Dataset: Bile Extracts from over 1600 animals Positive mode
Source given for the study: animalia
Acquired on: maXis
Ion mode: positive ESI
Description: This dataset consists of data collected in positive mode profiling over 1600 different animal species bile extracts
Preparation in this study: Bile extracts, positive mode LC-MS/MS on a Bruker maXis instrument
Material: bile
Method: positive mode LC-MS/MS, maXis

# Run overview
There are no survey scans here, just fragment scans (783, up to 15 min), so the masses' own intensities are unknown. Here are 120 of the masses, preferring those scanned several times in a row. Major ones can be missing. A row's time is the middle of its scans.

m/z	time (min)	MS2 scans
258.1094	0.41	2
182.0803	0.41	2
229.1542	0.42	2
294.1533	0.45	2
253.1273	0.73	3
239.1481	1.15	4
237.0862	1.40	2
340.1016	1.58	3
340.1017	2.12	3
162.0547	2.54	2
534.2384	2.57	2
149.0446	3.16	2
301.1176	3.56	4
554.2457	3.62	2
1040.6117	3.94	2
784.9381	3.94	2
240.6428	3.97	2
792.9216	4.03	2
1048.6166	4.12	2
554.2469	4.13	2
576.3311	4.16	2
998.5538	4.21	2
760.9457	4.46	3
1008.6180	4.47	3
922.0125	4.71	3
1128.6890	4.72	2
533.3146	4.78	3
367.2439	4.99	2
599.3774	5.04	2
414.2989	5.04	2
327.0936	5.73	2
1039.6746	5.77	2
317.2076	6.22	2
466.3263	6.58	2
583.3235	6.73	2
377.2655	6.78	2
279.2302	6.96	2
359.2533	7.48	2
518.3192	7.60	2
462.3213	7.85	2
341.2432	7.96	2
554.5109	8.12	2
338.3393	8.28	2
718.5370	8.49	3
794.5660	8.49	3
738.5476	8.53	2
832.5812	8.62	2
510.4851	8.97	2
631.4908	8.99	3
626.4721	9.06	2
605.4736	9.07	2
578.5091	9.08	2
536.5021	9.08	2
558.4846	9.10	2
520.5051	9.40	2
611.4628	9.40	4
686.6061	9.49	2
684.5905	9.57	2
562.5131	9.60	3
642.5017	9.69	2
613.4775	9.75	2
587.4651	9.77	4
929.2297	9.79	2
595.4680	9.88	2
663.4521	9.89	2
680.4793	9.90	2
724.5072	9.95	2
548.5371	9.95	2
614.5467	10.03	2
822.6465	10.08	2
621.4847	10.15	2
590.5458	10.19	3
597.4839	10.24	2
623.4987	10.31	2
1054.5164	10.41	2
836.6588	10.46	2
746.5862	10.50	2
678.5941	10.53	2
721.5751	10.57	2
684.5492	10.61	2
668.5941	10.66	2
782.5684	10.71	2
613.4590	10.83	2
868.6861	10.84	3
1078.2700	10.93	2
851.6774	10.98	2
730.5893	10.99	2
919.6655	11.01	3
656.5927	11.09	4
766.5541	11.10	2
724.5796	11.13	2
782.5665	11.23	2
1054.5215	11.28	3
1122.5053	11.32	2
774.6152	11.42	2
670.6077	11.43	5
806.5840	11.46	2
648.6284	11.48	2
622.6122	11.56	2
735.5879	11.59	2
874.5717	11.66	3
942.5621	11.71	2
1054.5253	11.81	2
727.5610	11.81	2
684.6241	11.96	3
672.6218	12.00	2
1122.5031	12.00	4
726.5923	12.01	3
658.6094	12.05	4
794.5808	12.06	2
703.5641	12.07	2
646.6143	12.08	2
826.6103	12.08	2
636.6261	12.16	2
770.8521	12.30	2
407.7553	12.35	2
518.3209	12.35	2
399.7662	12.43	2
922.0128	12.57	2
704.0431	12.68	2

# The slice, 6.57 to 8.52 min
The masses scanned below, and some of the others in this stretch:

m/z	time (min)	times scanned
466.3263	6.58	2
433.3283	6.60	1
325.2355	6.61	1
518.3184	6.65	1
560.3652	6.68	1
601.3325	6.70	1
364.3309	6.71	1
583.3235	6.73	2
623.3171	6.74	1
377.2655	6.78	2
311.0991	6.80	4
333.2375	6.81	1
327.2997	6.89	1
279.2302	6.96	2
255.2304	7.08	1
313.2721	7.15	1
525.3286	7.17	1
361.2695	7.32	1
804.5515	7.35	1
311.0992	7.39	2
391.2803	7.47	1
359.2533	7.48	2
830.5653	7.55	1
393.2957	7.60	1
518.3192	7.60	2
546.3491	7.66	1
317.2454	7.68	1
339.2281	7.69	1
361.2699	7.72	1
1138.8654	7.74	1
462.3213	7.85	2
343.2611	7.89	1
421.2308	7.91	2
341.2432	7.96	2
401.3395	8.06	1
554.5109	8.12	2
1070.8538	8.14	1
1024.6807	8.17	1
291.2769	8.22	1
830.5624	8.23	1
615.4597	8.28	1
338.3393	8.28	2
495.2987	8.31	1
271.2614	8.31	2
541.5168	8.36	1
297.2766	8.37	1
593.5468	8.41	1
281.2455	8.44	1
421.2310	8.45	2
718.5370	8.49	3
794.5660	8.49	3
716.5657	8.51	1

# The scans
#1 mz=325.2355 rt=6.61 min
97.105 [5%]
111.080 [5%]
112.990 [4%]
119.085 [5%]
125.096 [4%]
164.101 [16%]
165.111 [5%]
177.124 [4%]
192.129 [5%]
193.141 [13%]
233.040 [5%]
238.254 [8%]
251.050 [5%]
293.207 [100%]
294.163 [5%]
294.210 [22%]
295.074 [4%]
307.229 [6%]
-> Ion formula probably C19H33O4+.
Peak formulas, by exact mass:
111.080: C7H11O+
119.085: C9H11+
125.096: C8H13O+
165.111: C7H17O4+
193.141: C9H21O4+
293.207: C18H29O3+
307.229: C19H31O3+

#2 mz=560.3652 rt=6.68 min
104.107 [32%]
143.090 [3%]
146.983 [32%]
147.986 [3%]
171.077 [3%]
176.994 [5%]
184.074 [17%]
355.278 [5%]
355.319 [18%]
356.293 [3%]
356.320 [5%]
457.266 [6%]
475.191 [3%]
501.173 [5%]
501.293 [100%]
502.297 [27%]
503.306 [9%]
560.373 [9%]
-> C27H56NNaO7P+; most likely C27H56NO7P as [M+Na]+. No structure assigned. Class: Glycerophospholipids.
Peak formulas, by exact mass:
104.107: C5H14NO+
355.319: C22H43O3+
457.266: C22H43NaO6P+
501.293: C24H47NaO7P+
503.306: C24H49NaO7P+
560.373: C27H56NNaO7P+ precursor

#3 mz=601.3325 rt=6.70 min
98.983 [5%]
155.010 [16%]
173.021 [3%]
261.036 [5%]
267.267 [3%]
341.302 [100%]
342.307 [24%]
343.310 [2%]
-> Probably LPI 18:0, C27H53O12P, as [M+H]+.
Peak formulas, by exact mass:
98.983: H4O4P+
155.010: C3H8O5P+
341.302: C21H41O3+

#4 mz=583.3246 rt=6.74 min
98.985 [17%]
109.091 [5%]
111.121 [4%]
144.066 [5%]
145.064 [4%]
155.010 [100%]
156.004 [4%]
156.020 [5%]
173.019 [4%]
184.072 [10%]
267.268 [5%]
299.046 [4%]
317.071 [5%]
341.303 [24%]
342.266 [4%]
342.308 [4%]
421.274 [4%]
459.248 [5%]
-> Probably LPI 18:0, C27H53O12P, as [M+H-H2O]+.
Peak formulas, by exact mass:
98.985: H4O4P+
155.010: C3H8O5P+
267.268: C18H35O+
341.303: C21H41O3+

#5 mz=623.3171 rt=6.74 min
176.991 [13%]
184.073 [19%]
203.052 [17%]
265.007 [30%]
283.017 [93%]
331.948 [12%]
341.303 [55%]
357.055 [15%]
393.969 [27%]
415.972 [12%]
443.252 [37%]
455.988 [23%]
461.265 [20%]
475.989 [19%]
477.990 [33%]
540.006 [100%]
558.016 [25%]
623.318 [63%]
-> Elutes with scan 3, and the two masses fit one molecule, C27H53O12P, as [M+H]+ there and [M+Na]+ here. That would make the ion C27H53NaO12P+.
Peak formulas, by exact mass:
176.991: C3H7NaO5P+
341.303: C21H41O3+
443.252: C21H41NaO6P+
623.318: C27H53NaO12P+ precursor

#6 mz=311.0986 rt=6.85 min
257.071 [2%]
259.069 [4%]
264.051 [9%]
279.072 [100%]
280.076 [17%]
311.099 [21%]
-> [M+H]+ of C15H13F3N2O2; best candidate, uncertain: COC(=O)c1cccnc1Nc1cccc(C(F)(F)F)c1C.
Possible structures for C15H13F3N2O2 [M+H]+ (probability):
COC(=O)c1cccnc1Nc1cccc(C(F)(F)F)c1C: 0.54
not listed: 0.46
Peak formulas, by exact mass:
279.072: C14H10F3N2O+
311.099: C15H14F3N2O2+ precursor

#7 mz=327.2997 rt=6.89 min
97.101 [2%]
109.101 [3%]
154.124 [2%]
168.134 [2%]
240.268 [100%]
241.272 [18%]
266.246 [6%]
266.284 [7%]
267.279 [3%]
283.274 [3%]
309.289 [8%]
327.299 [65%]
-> Ion formula C19H39N2O2+; adduct and structure open.
Peak formulas, by exact mass:
240.268: C16H34N+
266.246: C17H32NO+
266.284: C18H36N+
309.289: C19H37N2O+
327.299: C19H39N2O2+ precursor

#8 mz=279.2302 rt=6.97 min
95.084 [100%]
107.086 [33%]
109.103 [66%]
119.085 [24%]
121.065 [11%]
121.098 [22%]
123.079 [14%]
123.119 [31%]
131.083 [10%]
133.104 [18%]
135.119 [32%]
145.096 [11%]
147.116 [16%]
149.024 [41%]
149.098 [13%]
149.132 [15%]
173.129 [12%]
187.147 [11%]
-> Ion formula C18H31O2+; adduct and structure open. This scan alone may not settle the call.

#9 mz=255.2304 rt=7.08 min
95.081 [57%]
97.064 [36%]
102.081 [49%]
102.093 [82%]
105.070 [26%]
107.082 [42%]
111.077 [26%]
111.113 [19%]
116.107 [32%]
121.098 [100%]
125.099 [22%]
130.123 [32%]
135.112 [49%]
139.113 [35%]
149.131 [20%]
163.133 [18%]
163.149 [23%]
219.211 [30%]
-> Ion formula C16H31O2+; adduct and structure open. Some main peaks are unassigned, so the spectrum may be mixed.

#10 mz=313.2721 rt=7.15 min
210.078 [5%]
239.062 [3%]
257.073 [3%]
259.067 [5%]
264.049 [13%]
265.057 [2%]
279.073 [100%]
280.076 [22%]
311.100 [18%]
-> Ion formula C19H37O3+; adduct and structure open. This scan alone may not settle the call. Some main peaks are unassigned, so the spectrum may be mixed.

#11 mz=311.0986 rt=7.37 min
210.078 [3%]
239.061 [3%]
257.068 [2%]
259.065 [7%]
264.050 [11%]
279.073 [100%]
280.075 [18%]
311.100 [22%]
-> [M+H]+ of C15H13F3N2O2; best candidate, uncertain: COC(=O)c1cccnc1Nc1cccc(C(F)(F)F)c1C.
Possible structures for C15H13F3N2O2 [M+H]+ (probability):
COC(=O)c1cccnc1Nc1cccc(C(F)(F)F)c1C: 0.54
not listed: 0.46
Peak formulas, by exact mass:
279.073: C14H10F3N2O+
311.100: C15H14F3N2O2+ precursor

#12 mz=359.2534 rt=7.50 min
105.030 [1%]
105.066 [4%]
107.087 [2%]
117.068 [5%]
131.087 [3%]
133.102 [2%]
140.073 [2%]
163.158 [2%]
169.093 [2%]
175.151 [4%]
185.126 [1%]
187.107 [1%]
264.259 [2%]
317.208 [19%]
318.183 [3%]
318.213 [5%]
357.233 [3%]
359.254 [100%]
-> Ion formula C21H36NaO3+; adduct and structure open. Another ion of the same compound would help confirm this.
Peak formulas, by exact mass:
105.030: C5H6NaO+
131.087: C10H11+
133.102: C10H13+
187.107: C11H16NaO+
317.208: C18H30NaO3+
359.254: C21H36NaO3+ precursor

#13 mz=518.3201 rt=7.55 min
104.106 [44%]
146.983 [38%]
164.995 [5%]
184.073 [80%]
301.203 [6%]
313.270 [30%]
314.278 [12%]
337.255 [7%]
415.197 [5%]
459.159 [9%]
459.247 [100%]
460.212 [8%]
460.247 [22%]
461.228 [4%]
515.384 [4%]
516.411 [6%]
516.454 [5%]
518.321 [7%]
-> Lipid LPC 16:0 (C24H50NO7P, [M+Na]+); chains and positions are not fixed.
Peak formulas, by exact mass:
104.106: C5H14NO+
146.983: C4H4O4P+
313.270: C19H37O3+
459.247: C21H41NaO7P+
518.321: C24H50NNaO7P+ precursor

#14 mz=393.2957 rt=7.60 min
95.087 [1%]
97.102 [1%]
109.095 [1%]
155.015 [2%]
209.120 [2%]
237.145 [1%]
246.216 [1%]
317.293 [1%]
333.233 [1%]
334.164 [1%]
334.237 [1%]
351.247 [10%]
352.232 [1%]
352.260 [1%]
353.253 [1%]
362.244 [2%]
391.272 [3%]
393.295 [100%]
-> Mass differences fit C3H6 to 351.247. Small ions: 97.102 C7H13+.

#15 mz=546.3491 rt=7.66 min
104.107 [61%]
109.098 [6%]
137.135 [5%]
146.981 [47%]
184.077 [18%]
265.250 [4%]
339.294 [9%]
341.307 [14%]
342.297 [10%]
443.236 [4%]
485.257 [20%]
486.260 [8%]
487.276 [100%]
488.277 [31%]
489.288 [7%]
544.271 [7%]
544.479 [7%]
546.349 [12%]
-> A weak lead: LPC 18:0, C26H54NO7P, [M+Na]+.
Peak formulas, by exact mass:
104.107: C5H14NO+
146.981: C2H5NaO4P+
184.077: C12H10NO+
342.297: C20H40NO3+
487.276: C23H45NaO7P+
489.288: C23H47NaO7P+
546.349: C26H54NNaO7P+ precursor

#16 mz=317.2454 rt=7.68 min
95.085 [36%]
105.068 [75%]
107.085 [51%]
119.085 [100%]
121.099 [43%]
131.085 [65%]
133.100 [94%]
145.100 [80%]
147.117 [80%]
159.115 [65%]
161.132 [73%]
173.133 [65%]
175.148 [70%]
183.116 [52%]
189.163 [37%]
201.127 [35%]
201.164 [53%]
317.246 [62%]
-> Ion formula probably C21H33O2+.
Peak formulas, by exact mass:
95.085: C7H11+
105.068: C8H9+
107.085: C8H11+
119.085: C9H11+
121.099: C9H13+
131.085: C10H11+
133.100: C10H13+
145.100: C11H13+
147.117: C11H15+
159.115: C12H15+
161.132: C12H17+
173.133: C13H17+
175.148: C13H19+
189.163: C14H21+
201.127: C14H17O+
201.164: C15H21+
317.246: C21H33O2+ precursor

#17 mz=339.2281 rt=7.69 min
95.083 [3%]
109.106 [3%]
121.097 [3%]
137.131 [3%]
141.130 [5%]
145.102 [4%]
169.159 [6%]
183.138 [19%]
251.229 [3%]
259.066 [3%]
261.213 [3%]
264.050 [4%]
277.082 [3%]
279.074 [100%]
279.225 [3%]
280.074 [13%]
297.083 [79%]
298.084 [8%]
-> Ion formula probably C21H32NaO2+. Another ion of the same compound would help confirm this. Some main peaks are unassigned, so the spectrum may be mixed.

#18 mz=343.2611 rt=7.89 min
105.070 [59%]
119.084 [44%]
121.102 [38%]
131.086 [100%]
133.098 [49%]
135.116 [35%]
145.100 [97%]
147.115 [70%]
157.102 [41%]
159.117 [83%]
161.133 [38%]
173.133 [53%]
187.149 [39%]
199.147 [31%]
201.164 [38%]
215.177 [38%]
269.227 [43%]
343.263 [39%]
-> A weak lead: FA 22:6 methyl ester, C23H34O2, [M+H]+.
Peak formulas, by exact mass:
105.070: C8H9+
119.084: C9H11+
121.102: C9H13+
131.086: C10H11+
135.116: C10H15+
145.100: C11H13+
147.115: C11H15+
157.102: C12H13+
159.117: C12H15+
161.133: C12H17+
173.133: C13H17+
187.149: C14H19+
199.147: C15H19+
201.164: C15H21+
215.177: C16H23+
269.227: C20H29+
343.263: C23H35O2+ precursor

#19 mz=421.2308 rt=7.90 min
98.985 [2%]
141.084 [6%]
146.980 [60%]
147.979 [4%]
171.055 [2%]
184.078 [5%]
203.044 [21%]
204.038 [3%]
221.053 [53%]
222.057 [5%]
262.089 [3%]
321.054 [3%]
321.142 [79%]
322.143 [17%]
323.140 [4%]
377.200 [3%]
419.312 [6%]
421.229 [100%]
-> C18H39NaO7P+; most likely C18H39O7P as [M+Na]+. No structure assigned. Class: Organic phosphoric acids and derivatives.
Possible structures for C18H39O7P [M+Na]+ (probability):
Tri(butoxyethyl)phosphate, CCCCOCCOP(=O)(OCCOCCCC)OCCOCCCC: 0.17
not listed: 0.83
Peak formulas, by exact mass:
146.980: C2H5NaO4P+
221.053: C6H15NaO5P+
321.142: C12H27NaO6P+
421.229: C18H39NaO7P+ precursor

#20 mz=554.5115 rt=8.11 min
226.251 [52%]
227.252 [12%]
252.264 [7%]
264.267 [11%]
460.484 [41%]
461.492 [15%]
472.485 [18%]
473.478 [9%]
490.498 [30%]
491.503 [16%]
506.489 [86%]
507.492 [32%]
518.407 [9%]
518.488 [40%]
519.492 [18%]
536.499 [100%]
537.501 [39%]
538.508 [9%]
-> C34H68NO4+; most likely C34H67NO4 as [M+H]+. No structure assigned.
Peak formulas, by exact mass:
226.251: C15H32N+
264.267: C18H34N+
460.484: C32H62N+
472.485: C33H62N+
490.498: C33H64NO+
506.489: C33H64NO2+
518.488: C34H64NO2+
536.499: C34H66NO3+

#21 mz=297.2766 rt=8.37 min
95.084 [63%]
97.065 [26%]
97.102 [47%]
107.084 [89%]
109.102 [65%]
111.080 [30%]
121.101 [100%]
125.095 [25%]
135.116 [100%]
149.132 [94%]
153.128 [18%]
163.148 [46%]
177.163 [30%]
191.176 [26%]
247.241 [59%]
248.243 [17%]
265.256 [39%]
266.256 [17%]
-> Ion formula C19H37O2+; adduct and structure open.
Peak formulas, by exact mass:
95.084: C7H11+
97.065: C6H9O+
97.102: C7H13+
107.084: C8H11+
109.102: C8H13+
111.080: C7H11O+
121.101: C9H13+
125.095: C8H13O+
135.116: C10H15+
149.132: C11H17+
153.128: C10H17O+
163.148: C12H19+
247.241: C18H31+

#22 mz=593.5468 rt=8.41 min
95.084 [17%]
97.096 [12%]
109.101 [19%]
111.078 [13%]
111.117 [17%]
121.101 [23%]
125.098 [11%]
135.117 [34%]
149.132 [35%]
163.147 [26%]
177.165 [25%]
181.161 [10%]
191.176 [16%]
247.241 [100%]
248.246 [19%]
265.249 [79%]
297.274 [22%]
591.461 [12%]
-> Ion formula C38H73O4+; adduct and structure open. Class: Fatty Acyls.
Peak formulas, by exact mass:
95.084: C7H11+
109.101: C8H13+
111.078: C7H11O+
111.117: C8H15+
121.101: C9H13+
135.117: C10H15+
149.132: C11H17+
163.147: C12H19+
177.165: C13H21+
247.241: C18H31+
265.249: C18H33O+

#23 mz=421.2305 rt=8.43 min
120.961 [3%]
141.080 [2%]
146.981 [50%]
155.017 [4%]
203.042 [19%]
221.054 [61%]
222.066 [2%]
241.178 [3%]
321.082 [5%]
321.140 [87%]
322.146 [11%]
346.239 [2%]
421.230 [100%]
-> C18H39NaO7P+; most likely C18H39O7P as [M+Na]+. No structure assigned.
Possible structures for C18H39O7P [M+Na]+ (probability):
Tri(butoxyethyl)phosphate, CCCCOCCOP(=O)(OCCOCCCC)OCCOCCCC: 0.17
not listed: 0.83
Peak formulas, by exact mass:
146.981: C2H5NaO4P+
203.042: C6H13NaO4P+
321.140: C12H27NaO6P+
421.230: C18H39NaO7P+ precursor

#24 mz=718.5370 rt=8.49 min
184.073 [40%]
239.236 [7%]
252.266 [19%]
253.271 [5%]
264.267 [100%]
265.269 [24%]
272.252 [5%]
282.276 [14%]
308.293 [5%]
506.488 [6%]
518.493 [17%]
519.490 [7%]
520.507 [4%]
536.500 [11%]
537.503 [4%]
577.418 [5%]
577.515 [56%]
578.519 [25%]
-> Ion formula C39H77NO8P+; adduct and structure open.
Peak formulas, by exact mass:
184.073: C5H15NO4P+
239.236: C16H31O+
252.266: C17H34N+
264.267: C18H34N+
282.276: C18H36NO+
308.293: C20H38NO+
518.493: C34H64NO2+
520.507: C34H66NO2+
536.500: C34H66NO3+
577.418: C31H62O7P+
577.515: C37H69O4+

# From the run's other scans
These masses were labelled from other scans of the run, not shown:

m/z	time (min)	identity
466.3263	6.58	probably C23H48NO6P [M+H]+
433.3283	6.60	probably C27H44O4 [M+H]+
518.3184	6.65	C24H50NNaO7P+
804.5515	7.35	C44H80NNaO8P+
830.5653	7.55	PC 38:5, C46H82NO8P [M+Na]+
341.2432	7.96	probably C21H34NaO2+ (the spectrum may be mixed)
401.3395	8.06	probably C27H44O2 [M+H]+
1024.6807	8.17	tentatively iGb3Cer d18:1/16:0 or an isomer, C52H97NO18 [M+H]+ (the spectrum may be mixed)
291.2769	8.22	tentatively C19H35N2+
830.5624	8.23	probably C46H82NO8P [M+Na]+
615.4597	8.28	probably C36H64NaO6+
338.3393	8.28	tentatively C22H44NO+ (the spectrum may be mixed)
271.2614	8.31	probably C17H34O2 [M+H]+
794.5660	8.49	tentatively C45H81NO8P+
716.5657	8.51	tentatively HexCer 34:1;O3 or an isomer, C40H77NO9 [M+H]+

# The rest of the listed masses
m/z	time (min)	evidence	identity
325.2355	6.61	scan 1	tentatively C19H33O4+
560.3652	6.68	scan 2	probably C27H56NO7P [M+Na]+
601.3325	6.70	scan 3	likely LPI 18:0, C27H53O12P [M+H]+
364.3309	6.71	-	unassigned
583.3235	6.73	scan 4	likely LPI 18:0, C27H53O12P [M+H-H2O]+
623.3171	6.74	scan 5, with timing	probably [M+Na]+ of the molecule that gives 601.3325 (likely LPI 18:0)
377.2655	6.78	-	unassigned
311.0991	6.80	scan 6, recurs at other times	tentatively COC(=O)c1cccnc1Nc1cccc(C(F)(F)F)c1C, C15H13F3N2O2 [M+H]+ (perhaps background, or a peak's tail)
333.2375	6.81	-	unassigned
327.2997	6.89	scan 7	C19H39N2O2+
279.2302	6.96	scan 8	probably C18H31O2+
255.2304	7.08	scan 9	probably C16H31O2+ (the spectrum may be mixed)
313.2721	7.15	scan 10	probably C19H37O3+ (the spectrum may be mixed)
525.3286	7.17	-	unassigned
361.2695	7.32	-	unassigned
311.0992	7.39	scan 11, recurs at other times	tentatively COC(=O)c1cccnc1Nc1cccc(C(F)(F)F)c1C, C15H13F3N2O2 [M+H]+ (perhaps background, or a peak's tail)
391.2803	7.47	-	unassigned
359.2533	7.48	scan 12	probably C21H36NaO3+
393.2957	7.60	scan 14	unassigned
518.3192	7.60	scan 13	LPC 16:0, C24H50NO7P [M+Na]+
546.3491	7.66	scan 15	tentatively LPC 18:0, C26H54NO7P [M+Na]+
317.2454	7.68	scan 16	tentatively C21H33O2+
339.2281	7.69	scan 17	tentatively C21H32NaO2+ (the spectrum may be mixed)
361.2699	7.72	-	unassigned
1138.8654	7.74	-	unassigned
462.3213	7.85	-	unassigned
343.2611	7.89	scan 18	tentatively FA 22:6 methyl ester, C23H34O2 [M+H]+
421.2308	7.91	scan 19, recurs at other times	probably C18H39O7P [M+Na]+ (perhaps background, or a peak's tail)
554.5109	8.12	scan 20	probably C34H67NO4 [M+H]+
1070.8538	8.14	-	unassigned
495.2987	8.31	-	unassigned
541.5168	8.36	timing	probably [2M+H]+ of the molecule that gives 271.2614 (C17H34O2)
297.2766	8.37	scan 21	C19H37O2+
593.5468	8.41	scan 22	C38H73O4+
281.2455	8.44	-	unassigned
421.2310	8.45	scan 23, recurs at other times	probably C18H39O7P [M+Na]+ (perhaps background, or a peak's tail)
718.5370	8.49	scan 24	C39H77NO8P+

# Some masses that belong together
- At 6.70 min, 2 masses probably come from one molecule, likely LPI 18:0 (C27H53O12P): 601.3325 [M+H]+ and 623.3171 [M+Na]+.
- At 8.31 min, 2 masses probably come from one molecule, C17H34O2: 271.2614 [M+H]+ and 541.5168 [2M+H]+.